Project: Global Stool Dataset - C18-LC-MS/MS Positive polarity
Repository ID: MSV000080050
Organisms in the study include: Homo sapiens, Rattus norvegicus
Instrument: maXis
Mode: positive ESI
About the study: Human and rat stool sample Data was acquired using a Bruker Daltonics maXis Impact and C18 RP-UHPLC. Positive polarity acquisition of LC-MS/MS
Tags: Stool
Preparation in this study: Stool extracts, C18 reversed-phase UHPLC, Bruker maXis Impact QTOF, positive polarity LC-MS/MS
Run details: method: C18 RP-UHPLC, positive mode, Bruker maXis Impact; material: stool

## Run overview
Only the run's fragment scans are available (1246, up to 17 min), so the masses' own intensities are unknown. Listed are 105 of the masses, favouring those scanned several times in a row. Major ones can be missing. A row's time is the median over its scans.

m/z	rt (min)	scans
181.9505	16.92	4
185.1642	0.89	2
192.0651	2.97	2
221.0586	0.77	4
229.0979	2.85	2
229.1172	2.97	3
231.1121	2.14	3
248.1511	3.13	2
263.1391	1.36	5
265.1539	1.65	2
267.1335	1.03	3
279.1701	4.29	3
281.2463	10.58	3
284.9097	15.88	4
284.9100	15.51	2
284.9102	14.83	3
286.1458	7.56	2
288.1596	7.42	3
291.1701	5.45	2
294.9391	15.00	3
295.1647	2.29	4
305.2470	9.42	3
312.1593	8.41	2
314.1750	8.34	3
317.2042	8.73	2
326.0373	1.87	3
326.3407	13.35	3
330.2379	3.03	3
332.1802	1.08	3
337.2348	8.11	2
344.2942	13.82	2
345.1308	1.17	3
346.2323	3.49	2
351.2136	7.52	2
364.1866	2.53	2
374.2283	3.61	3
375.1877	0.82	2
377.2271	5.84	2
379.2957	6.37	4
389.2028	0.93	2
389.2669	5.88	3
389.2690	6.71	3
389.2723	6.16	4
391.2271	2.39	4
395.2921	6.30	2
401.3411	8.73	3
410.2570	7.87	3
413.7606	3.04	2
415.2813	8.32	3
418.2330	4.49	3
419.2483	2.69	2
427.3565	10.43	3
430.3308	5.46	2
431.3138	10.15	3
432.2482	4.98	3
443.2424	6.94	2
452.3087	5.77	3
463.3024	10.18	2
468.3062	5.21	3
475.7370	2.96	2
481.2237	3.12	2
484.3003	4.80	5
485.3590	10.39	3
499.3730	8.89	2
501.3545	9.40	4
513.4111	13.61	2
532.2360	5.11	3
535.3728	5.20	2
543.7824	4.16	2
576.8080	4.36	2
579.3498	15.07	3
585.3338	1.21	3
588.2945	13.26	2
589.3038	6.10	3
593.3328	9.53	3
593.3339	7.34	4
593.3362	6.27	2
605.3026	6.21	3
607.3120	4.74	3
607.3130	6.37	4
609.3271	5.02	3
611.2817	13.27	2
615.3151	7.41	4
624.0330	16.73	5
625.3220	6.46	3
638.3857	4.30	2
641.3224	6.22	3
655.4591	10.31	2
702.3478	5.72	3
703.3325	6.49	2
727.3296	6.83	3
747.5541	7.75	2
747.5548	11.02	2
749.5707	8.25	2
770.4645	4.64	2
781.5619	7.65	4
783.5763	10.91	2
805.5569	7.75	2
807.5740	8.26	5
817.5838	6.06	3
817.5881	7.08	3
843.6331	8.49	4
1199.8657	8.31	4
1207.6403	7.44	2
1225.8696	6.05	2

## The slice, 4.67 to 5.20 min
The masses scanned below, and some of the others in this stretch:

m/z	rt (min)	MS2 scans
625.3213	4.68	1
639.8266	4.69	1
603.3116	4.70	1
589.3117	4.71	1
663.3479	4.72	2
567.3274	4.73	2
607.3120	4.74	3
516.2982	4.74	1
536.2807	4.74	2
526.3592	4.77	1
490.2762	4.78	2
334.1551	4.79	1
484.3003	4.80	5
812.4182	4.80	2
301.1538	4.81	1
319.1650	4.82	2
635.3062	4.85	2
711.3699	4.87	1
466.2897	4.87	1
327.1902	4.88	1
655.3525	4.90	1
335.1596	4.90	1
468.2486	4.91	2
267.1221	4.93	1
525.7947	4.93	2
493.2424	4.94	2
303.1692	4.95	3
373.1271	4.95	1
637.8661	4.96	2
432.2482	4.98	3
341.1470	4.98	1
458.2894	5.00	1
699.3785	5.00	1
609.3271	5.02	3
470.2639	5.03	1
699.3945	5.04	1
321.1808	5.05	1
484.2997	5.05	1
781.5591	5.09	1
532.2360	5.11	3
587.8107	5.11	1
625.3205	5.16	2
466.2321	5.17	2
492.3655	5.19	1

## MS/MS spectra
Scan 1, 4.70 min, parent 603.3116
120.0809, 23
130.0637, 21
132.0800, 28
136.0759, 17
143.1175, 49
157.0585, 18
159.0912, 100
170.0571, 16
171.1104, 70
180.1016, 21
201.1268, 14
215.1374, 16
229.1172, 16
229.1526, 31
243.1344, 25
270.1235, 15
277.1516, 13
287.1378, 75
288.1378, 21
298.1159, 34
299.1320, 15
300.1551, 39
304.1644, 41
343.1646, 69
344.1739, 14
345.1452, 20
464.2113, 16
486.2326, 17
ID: C29H43N6O8+; most likely C29H42N6O8 as [M+H]+. No structure assigned. (p = 0.93).
Assigned peaks: 120.0809: C8H10N+; 130.0637: C9H8N+; 132.0800: C9H10N+; 136.0759: C8H10NO+; 143.1175: C7H15N2O+; 159.0912: C10H11N2+; 180.1016: C10H14NO2+; 201.1268: C14H17O+; 270.1235: C15H16N3O2+; 287.1378: C16H19N2O3+; 300.1551: C13H22N3O5+; 304.1644: C16H22N3O3+; 343.1646: C19H23N2O4+; 345.1452: C18H21N2O5+; 464.2113: C21H30N5O7+ (loss of C8H13NO); 486.2326: C24H32N5O6+ (loss of C5H11NO2)

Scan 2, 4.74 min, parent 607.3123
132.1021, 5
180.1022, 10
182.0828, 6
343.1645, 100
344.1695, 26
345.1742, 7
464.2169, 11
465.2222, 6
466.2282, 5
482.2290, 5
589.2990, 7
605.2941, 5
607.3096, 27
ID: C33H43N4O7+; most likely C33H42N4O7 as [M+H]+. No structure assigned. (p = 0.82).
Assigned peaks: 132.1021: C6H14NO2+; 180.1022: C10H14NO2+; 343.1645: C19H23N2O4+; 464.2169: C26H30N3O5+ (loss of C7H13NO2); 589.2990: C33H41N4O6+ (loss of H2O); 607.3096: C33H43N4O7+ (precursor)
Chance of each structure for C33H42N4O7 [M+H]+: CCC1=C(C)C(Cc2[nH]c(C=C3N=C(CC4NC(=O)C(C)=C4C(C)O)C(C)=C3CCC(=O)O)c(CCC(=O)O)c2C)NC1=O (in silico) (9%); C=CC1=C(C)C(CC2NC(=Cc3[nH]c(C=C4NC(=O)C(C)C4CCO)c(C)c3CCC(=O)O)C(CCC(=O)O)=C2C)NC1=O (4%); C=CC1=C(C)C(C(O)c2[nH]c(Cc3[nH]c(CC4NC(=O)C(CC)=C4C)c(C)c3CCC(=O)O)c(CCC(=O)O)c2C)NC1=O (in silico) (3%); not listed (84%)

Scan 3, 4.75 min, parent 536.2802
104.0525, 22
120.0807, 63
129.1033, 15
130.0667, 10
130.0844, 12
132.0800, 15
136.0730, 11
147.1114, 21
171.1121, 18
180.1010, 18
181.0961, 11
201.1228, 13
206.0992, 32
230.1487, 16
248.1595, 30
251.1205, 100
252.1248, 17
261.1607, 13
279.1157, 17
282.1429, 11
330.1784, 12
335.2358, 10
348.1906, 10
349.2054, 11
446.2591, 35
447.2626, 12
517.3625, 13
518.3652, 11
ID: By mass alone: 147.1114 C6H15N2O2+, 132.0800 C9H10N+, 120.0807 C8H10N+. Possible markers: 120.0807 (phenylalanine immonium).

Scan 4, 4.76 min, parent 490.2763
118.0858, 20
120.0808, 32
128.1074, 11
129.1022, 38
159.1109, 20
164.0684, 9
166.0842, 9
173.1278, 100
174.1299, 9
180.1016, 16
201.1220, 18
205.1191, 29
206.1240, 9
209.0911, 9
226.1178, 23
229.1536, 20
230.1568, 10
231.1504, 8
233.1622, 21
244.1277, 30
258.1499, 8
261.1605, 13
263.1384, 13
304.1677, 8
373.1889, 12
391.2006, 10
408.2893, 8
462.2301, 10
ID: By mass alone: 128.1074 C7H14NO+, 120.0808 C8H10N+, 118.0858 C5H12NO2+. Possible markers: 120.0808 (phenylalanine immonium). Formula candidates: C22H40N3O9+, score 0.10.

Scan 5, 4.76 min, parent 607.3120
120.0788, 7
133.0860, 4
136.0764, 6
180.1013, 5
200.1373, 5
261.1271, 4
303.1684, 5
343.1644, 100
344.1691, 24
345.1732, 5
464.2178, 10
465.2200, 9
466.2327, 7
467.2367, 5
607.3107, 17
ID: C33H43N4O7+; most likely C33H42N4O7 as [M+H]+. No structure assigned. (p = 0.80).
Assigned peaks: 136.0764: C8H10NO+; 180.1013: C10H14NO2+; 200.1373: C9H18N3O2+; 261.1271: C19H17O+; 303.1684: C17H23N2O3+; 343.1644: C19H23N2O4+; 466.2327: C26H32N3O5+ (loss of C7H11NO2); 607.3107: C33H43N4O7+ (precursor)

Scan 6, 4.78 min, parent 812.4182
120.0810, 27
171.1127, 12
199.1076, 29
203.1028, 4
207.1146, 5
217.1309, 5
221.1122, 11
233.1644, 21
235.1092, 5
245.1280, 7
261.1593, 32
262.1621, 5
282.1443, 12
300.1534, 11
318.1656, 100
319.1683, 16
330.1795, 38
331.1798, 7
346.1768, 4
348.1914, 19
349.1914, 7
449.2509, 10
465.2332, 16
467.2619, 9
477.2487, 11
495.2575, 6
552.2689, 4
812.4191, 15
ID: Ion formula probably C40H58N7O11+. (p = 0.69).
Assigned peaks: 120.0810: C8H10N+; 171.1127: C8H15N2O2+; 199.1076: C9H15N2O3+; 221.1122: C8H17N2O5+; 233.1644: C14H21N2O+; 245.1280: C14H17N2O2+; 261.1593: C15H21N2O2+; 300.1534: C13H22N3O5+; 330.1795: C18H24N3O3+; 349.1914: C22H25N2O2+; 812.4191: C40H58N7O11+ (precursor)
Chance of each structure for C40H57N7O11 [M+H]+: CC(C)CC(NC(=O)C(N)Cc1ccccc1)C(=O)NC(CO)C(=O)NC(Cc1ccccc1)C(=O)N1CCCC1C(=O)NC(C(=O)NC(C(=O)O)C(C)O)C(C)O (in silico) (13%); not listed (87%)

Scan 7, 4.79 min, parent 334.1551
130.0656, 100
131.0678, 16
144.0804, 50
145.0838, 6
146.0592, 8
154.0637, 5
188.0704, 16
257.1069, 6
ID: Level 3: C20H19N3O2 | [M+H]+ | O=C(O)C(Cc1c[nH]c2ccccc12)NCc1c[nH]c2ccccc12 or isomer.
Assigned peaks: 130.0656: C9H8N+; 144.0804: C10H10N+ (loss of C10H10N2O2); 146.0592: C9H8NO+ (loss of C11H12N2O); 188.0704: C11H10NO2+ (loss of C9H10N2)

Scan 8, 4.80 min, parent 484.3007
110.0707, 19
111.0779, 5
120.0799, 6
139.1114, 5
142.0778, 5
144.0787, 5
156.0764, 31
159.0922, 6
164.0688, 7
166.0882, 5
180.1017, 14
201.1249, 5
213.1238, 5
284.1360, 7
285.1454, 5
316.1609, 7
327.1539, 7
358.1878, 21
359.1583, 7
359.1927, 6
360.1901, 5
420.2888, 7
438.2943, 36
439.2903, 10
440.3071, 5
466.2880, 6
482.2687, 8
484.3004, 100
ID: Mass differences fit H2O to 466.2880, CH2O2 to 438.2943. Formula candidates: C24H42N3O7+, score 0.48.

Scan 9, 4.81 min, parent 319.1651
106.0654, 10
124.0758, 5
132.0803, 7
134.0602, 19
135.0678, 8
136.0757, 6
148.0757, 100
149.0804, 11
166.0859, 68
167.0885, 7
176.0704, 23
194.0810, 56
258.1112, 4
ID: The ion is C17H23N2O4+. (p = 0.99).
Assigned peaks: 106.0654: C7H8N+; 124.0758: C7H10NO+ (loss of C10H13NO3); 132.0803: C9H10N+ (loss of C8H13NO4); 134.0602: C8H8NO+ (loss of C9H15NO3); 136.0757: C8H10NO+ (loss of C9H13NO3); 148.0757: C9H10NO+ (loss of C8H13NO3); 166.0859: C9H12NO2+ (loss of C8H11NO2); 176.0704: C10H10NO2+ (loss of C7H13NO2); 194.0810: C10H12NO3+ (loss of C7H11NO); 258.1112: C15H16NO3+ (loss of C2H7NO)

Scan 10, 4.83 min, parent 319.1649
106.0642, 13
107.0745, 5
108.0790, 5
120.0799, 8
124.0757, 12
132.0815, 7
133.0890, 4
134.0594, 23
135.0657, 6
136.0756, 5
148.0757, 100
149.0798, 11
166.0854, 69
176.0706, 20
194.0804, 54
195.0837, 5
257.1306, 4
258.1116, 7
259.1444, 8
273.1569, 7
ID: The ion is C17H23N2O4+. (p = 0.99).
Assigned peaks: 106.0642: C7H8N+; 120.0799: C8H10N+ (loss of C9H13NO4); 124.0757: C7H10NO+ (loss of C10H13NO3); 132.0815: C9H10N+ (loss of C8H13NO4); 134.0594: C8H8NO+ (loss of C9H15NO3); 136.0756: C8H10NO+ (loss of C9H13NO3); 148.0757: C9H10NO+ (loss of C8H13NO3); 166.0854: C9H12NO2+ (loss of C8H11NO2); 176.0706: C10H10NO2+ (loss of C7H13NO2); 194.0804: C10H12NO3+ (loss of C7H11NO); 258.1116: C15H16NO3+ (loss of C2H7NO); 259.1444: C15H19N2O2+ (loss of C2H4O2)

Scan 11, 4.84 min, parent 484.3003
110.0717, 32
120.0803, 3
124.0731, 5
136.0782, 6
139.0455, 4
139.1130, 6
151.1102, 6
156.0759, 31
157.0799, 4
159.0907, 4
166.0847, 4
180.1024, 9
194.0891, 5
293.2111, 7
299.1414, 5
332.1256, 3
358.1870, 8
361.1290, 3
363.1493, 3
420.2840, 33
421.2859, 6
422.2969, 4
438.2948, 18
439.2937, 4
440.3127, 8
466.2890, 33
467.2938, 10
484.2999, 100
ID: Mass differences fit H2O to 466.2890, CO2 to 440.3127, CH2O2 to 438.2948, CH2O2 + H2O to 420.2840. By mass alone: 120.0803 C8H10N+.

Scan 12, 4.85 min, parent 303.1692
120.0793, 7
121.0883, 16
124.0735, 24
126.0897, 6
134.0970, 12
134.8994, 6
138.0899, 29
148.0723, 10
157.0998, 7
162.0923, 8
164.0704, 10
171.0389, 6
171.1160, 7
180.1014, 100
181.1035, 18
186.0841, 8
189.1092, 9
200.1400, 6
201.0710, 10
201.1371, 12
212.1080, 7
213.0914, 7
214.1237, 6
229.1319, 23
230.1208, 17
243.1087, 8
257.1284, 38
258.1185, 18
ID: C17H23N2O3+; most likely C17H22N2O3 as [M+H]+. No structure assigned. A better scan would help confirm this. (p = 0.77).
Assigned peaks: 120.0793: C8H10N+ (loss of C9H13NO3); 121.0883: C8H11N+•; 134.0970: C9H12N+ (loss of C8H11NO3); 138.0899: C8H12NO+ (loss of C9H11NO2); 157.0998: C12H13+ (loss of C5H10N2O3); 164.0704: C9H10NO2+ (loss of C8H13NO); 171.1160: C13H15+ (loss of C4H8N2O3); 180.1014: C10H14NO2+ (loss of C7H9NO); 201.1371: C13H17N2+ (loss of C4H6O3); 212.1080: C14H14NO+ (loss of C3H9NO2); 213.0914: C14H13O2+ (loss of C3H10N2O); 214.1237: C14H16NO+ (loss of C3H7NO2); 229.1319: C14H17N2O+ (loss of C3H6O2); 257.1284: C15H17N2O2+ (loss of C2H6O)

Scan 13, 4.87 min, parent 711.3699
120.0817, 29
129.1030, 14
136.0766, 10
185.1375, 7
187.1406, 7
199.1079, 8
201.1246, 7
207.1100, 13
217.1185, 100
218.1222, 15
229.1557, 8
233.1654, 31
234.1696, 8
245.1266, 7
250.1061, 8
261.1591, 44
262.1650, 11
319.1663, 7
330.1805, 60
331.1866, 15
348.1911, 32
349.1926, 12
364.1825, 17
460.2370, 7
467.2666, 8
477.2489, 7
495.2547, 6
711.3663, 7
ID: C36H51N6O9+; most likely C36H50N6O9 as [M+H]+. No structure assigned. (p = 0.93). Class: Polypeptides.
Assigned peaks: 120.0817: C8H10N+; 129.1030: C6H13N2O+; 136.0766: C8H10NO+; 199.1079: C9H15N2O3+; 229.1557: C11H21N2O3+; 233.1654: C14H21N2O+; 250.1061: C13H16NO4+; 261.1591: C15H21N2O2+; 330.1805: C18H24N3O3+; 348.1911: C18H26N3O4+; 460.2370: C19H34N5O8+; 711.3663: C36H51N6O9+ (precursor)

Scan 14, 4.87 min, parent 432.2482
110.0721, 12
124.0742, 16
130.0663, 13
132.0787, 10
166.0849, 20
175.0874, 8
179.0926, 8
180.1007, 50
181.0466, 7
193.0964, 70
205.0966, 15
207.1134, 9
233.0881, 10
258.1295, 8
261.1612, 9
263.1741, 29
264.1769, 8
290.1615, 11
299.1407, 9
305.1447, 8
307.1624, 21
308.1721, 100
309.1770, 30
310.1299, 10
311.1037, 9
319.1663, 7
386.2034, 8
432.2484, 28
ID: Unassigned.

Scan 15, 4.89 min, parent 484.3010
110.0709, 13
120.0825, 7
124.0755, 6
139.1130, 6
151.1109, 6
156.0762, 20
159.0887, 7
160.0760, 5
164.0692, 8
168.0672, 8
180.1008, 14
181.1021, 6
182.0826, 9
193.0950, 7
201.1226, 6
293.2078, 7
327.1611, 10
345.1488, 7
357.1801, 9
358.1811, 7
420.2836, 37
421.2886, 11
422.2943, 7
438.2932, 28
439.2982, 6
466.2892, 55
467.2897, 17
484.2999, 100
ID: Mass differences fit H2O to 466.2892, CH2O2 to 438.2932, CH2O2 + H2O to 420.2836. Formula candidates: C24H42N3O7+, score 0.65. The first would be C24H41N3O7 as [M+H]+. If C24H42N3O7+: peaks explained: 466.2892 C24H40N3O6+, 438.2932 C23H40N3O5+, 420.2836 C23H38N3O4+, 293.2078 C13H29N2O5+, 201.1226 C9H17N2O3+, 180.1008 C10H14NO2+, 164.0692 C9H10NO2+, 160.0760 C10H10NO+, 156.0762 C6H10N3O2+, 151.1109 C10H15O+, 124.0755 C7H10NO+, 110.0709 C5H8N3+.

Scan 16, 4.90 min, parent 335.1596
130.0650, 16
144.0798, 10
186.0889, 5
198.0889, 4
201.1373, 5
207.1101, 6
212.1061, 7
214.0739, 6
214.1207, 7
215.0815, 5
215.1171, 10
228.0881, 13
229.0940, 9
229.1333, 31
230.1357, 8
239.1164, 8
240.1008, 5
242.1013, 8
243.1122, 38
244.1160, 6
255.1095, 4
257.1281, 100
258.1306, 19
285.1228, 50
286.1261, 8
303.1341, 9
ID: C17H23N2O5+; most likely C17H22N2O5 as [M+H]+. No structure assigned. (p = 0.93).
Assigned peaks: 130.0650: C9H8N+; 144.0798: C10H10N+ (loss of C7H13NO5); 201.1373: C13H17N2+ (loss of C4H6O5); 212.1061: C14H14NO+ (loss of C3H9NO4); 214.1207: C14H16NO+ (loss of C3H7NO4); 215.0815: C12H11N2O2+ (loss of C5H12O3); 215.1171: C13H15N2O+ (loss of C4H8O4); 228.0881: C13H12N2O2+•; 229.1333: C14H17N2O+ (loss of C3H6O4); 239.1164: C15H15N2O+; 240.1008: C15H14NO2+; 242.1013: C11H16NO5+ (loss of C6H7N); 243.1122: C14H15N2O2+ (loss of C3H8O3); 257.1281: C15H17N2O2+ (loss of C2H6O3); 285.1228: C16H17N2O3+; 303.1341: C16H19N2O4+ (loss of CH4O)

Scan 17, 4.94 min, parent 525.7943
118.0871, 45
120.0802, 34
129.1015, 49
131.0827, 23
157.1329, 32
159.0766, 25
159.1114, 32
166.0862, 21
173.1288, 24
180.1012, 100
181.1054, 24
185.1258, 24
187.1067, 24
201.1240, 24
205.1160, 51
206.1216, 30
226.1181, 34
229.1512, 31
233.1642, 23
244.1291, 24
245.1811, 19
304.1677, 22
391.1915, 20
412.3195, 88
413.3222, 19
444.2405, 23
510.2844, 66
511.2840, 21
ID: By mass alone: 120.0802 C8H10N+, 118.0871 C5H12NO2+. Possible markers: 120.0802 (phenylalanine immonium).

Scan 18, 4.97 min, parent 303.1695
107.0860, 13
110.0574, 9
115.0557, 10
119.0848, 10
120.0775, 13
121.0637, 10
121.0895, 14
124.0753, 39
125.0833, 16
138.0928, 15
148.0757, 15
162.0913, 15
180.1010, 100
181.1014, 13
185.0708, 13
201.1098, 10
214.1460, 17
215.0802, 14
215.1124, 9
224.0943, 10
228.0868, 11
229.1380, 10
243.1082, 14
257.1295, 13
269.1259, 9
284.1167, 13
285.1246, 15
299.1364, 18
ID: Ion formula probably C17H23N2O3+. (p = 0.66).
Assigned peaks: 107.0860: C8H11+ (loss of C9H12N2O3); 119.0848: C9H11+ (loss of C8H12N2O3); 121.0637: C8H9O+ (loss of C9H14N2O2); 121.0895: C8H11N+•; 124.0753: C7H10NO+ (loss of C10H13NO2); 148.0757: C9H10NO+ (loss of C8H13NO2); 162.0913: C10H12NO+ (loss of C7H11NO2); 180.1010: C10H14NO2+ (loss of C7H9NO); 185.0708: C11H9N2O+ (loss of C6H14O2); 214.1460: C14H18N2+•; 215.0802: C12H11N2O2+ (loss of C5H12O); 224.0943: C14H12N2O+•; 257.1295: C15H17N2O2+ (loss of C2H6O); 269.1259: C16H17N2O2+
Chance of each structure for C17H22N2O3 [M+H]+: trichostatin A, CC(C=CC(=O)NO)=CC(C)C(=O)c1ccc(N(C)C)cc1 (11%); not listed (89%)

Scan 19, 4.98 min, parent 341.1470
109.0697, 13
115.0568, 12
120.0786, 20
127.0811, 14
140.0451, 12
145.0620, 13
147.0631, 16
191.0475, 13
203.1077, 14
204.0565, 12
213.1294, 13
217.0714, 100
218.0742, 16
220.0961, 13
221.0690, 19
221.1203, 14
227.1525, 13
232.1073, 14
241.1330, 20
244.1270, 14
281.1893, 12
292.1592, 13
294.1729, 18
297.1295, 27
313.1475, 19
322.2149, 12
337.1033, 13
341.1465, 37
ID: Ion formula probably C17H22N2NaO4+.

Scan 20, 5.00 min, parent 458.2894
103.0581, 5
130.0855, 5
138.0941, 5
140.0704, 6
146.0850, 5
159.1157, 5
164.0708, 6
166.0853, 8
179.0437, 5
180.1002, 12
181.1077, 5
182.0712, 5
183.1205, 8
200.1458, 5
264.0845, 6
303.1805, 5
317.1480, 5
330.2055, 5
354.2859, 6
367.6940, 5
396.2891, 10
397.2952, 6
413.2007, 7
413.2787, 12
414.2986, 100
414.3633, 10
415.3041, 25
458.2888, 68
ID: Ion formula probably C27H40NO5+. (p = 0.55).
Assigned peaks: 130.0855: C6H12NO2+; 140.0704: C7H10NO2+; 159.1157: C12H15+; 164.0708: C9H10NO2+; 166.0853: C9H12NO2+; 180.1002: C10H14NO2+; 181.1077: C7H17O5+; 264.0845: C13H14NO5+ (loss of C14H26); 330.2055: C20H28NO3+ (loss of C7H12O2); 396.2891: C26H38NO2+ (loss of CH2O3); 414.2986: C26H40NO3+ (loss of CO2); 458.2888: C27H40NO5+ (precursor)

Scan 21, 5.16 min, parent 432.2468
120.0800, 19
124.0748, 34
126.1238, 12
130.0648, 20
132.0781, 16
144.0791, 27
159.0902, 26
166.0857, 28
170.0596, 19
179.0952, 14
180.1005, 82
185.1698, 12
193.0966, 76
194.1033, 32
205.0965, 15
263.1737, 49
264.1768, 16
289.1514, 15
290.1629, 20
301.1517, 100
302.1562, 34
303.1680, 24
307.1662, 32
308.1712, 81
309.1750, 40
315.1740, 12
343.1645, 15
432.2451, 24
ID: By mass alone: 130.0648 C9H8N+. Possible markers: 130.0648 (indole methylene).

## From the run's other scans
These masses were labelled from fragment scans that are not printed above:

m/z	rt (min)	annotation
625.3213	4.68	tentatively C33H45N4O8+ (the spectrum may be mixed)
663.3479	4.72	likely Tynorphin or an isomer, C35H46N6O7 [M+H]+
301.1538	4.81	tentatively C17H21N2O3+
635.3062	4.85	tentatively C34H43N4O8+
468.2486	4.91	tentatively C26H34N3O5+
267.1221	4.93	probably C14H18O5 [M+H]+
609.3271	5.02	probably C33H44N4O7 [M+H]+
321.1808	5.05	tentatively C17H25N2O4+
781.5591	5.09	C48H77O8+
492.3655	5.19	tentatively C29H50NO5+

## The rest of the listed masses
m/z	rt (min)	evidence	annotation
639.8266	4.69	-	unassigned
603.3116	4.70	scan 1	probably C29H42N6O8 [M+H]+
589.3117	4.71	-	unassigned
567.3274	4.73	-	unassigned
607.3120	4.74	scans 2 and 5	probably C33H42N4O7 [M+H]+
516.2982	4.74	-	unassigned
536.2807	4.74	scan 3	unassigned
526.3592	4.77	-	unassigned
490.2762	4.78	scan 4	unassigned
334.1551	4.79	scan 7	tentatively O=C(O)C(Cc1c[nH]c2ccccc12)NCc1c[nH]c2ccccc12 or an isomer, C20H19N3O2 [M+H]+
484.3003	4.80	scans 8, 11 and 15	unassigned
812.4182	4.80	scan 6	tentatively C40H58N7O11+
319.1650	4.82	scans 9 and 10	C17H23N2O4+
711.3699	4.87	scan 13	probably C36H50N6O9 [M+H]+
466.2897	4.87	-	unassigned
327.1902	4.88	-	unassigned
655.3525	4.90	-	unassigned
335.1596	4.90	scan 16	probably C17H22N2O5 [M+H]+
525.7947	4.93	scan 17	unassigned
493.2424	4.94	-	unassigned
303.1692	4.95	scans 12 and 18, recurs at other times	probably C17H22N2O3 [M+H]+ (perhaps background, or a peak's tail)
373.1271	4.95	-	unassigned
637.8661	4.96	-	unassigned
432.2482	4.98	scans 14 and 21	unassigned
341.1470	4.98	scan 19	tentatively C17H22N2NaO4+
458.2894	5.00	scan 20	tentatively C27H40NO5+
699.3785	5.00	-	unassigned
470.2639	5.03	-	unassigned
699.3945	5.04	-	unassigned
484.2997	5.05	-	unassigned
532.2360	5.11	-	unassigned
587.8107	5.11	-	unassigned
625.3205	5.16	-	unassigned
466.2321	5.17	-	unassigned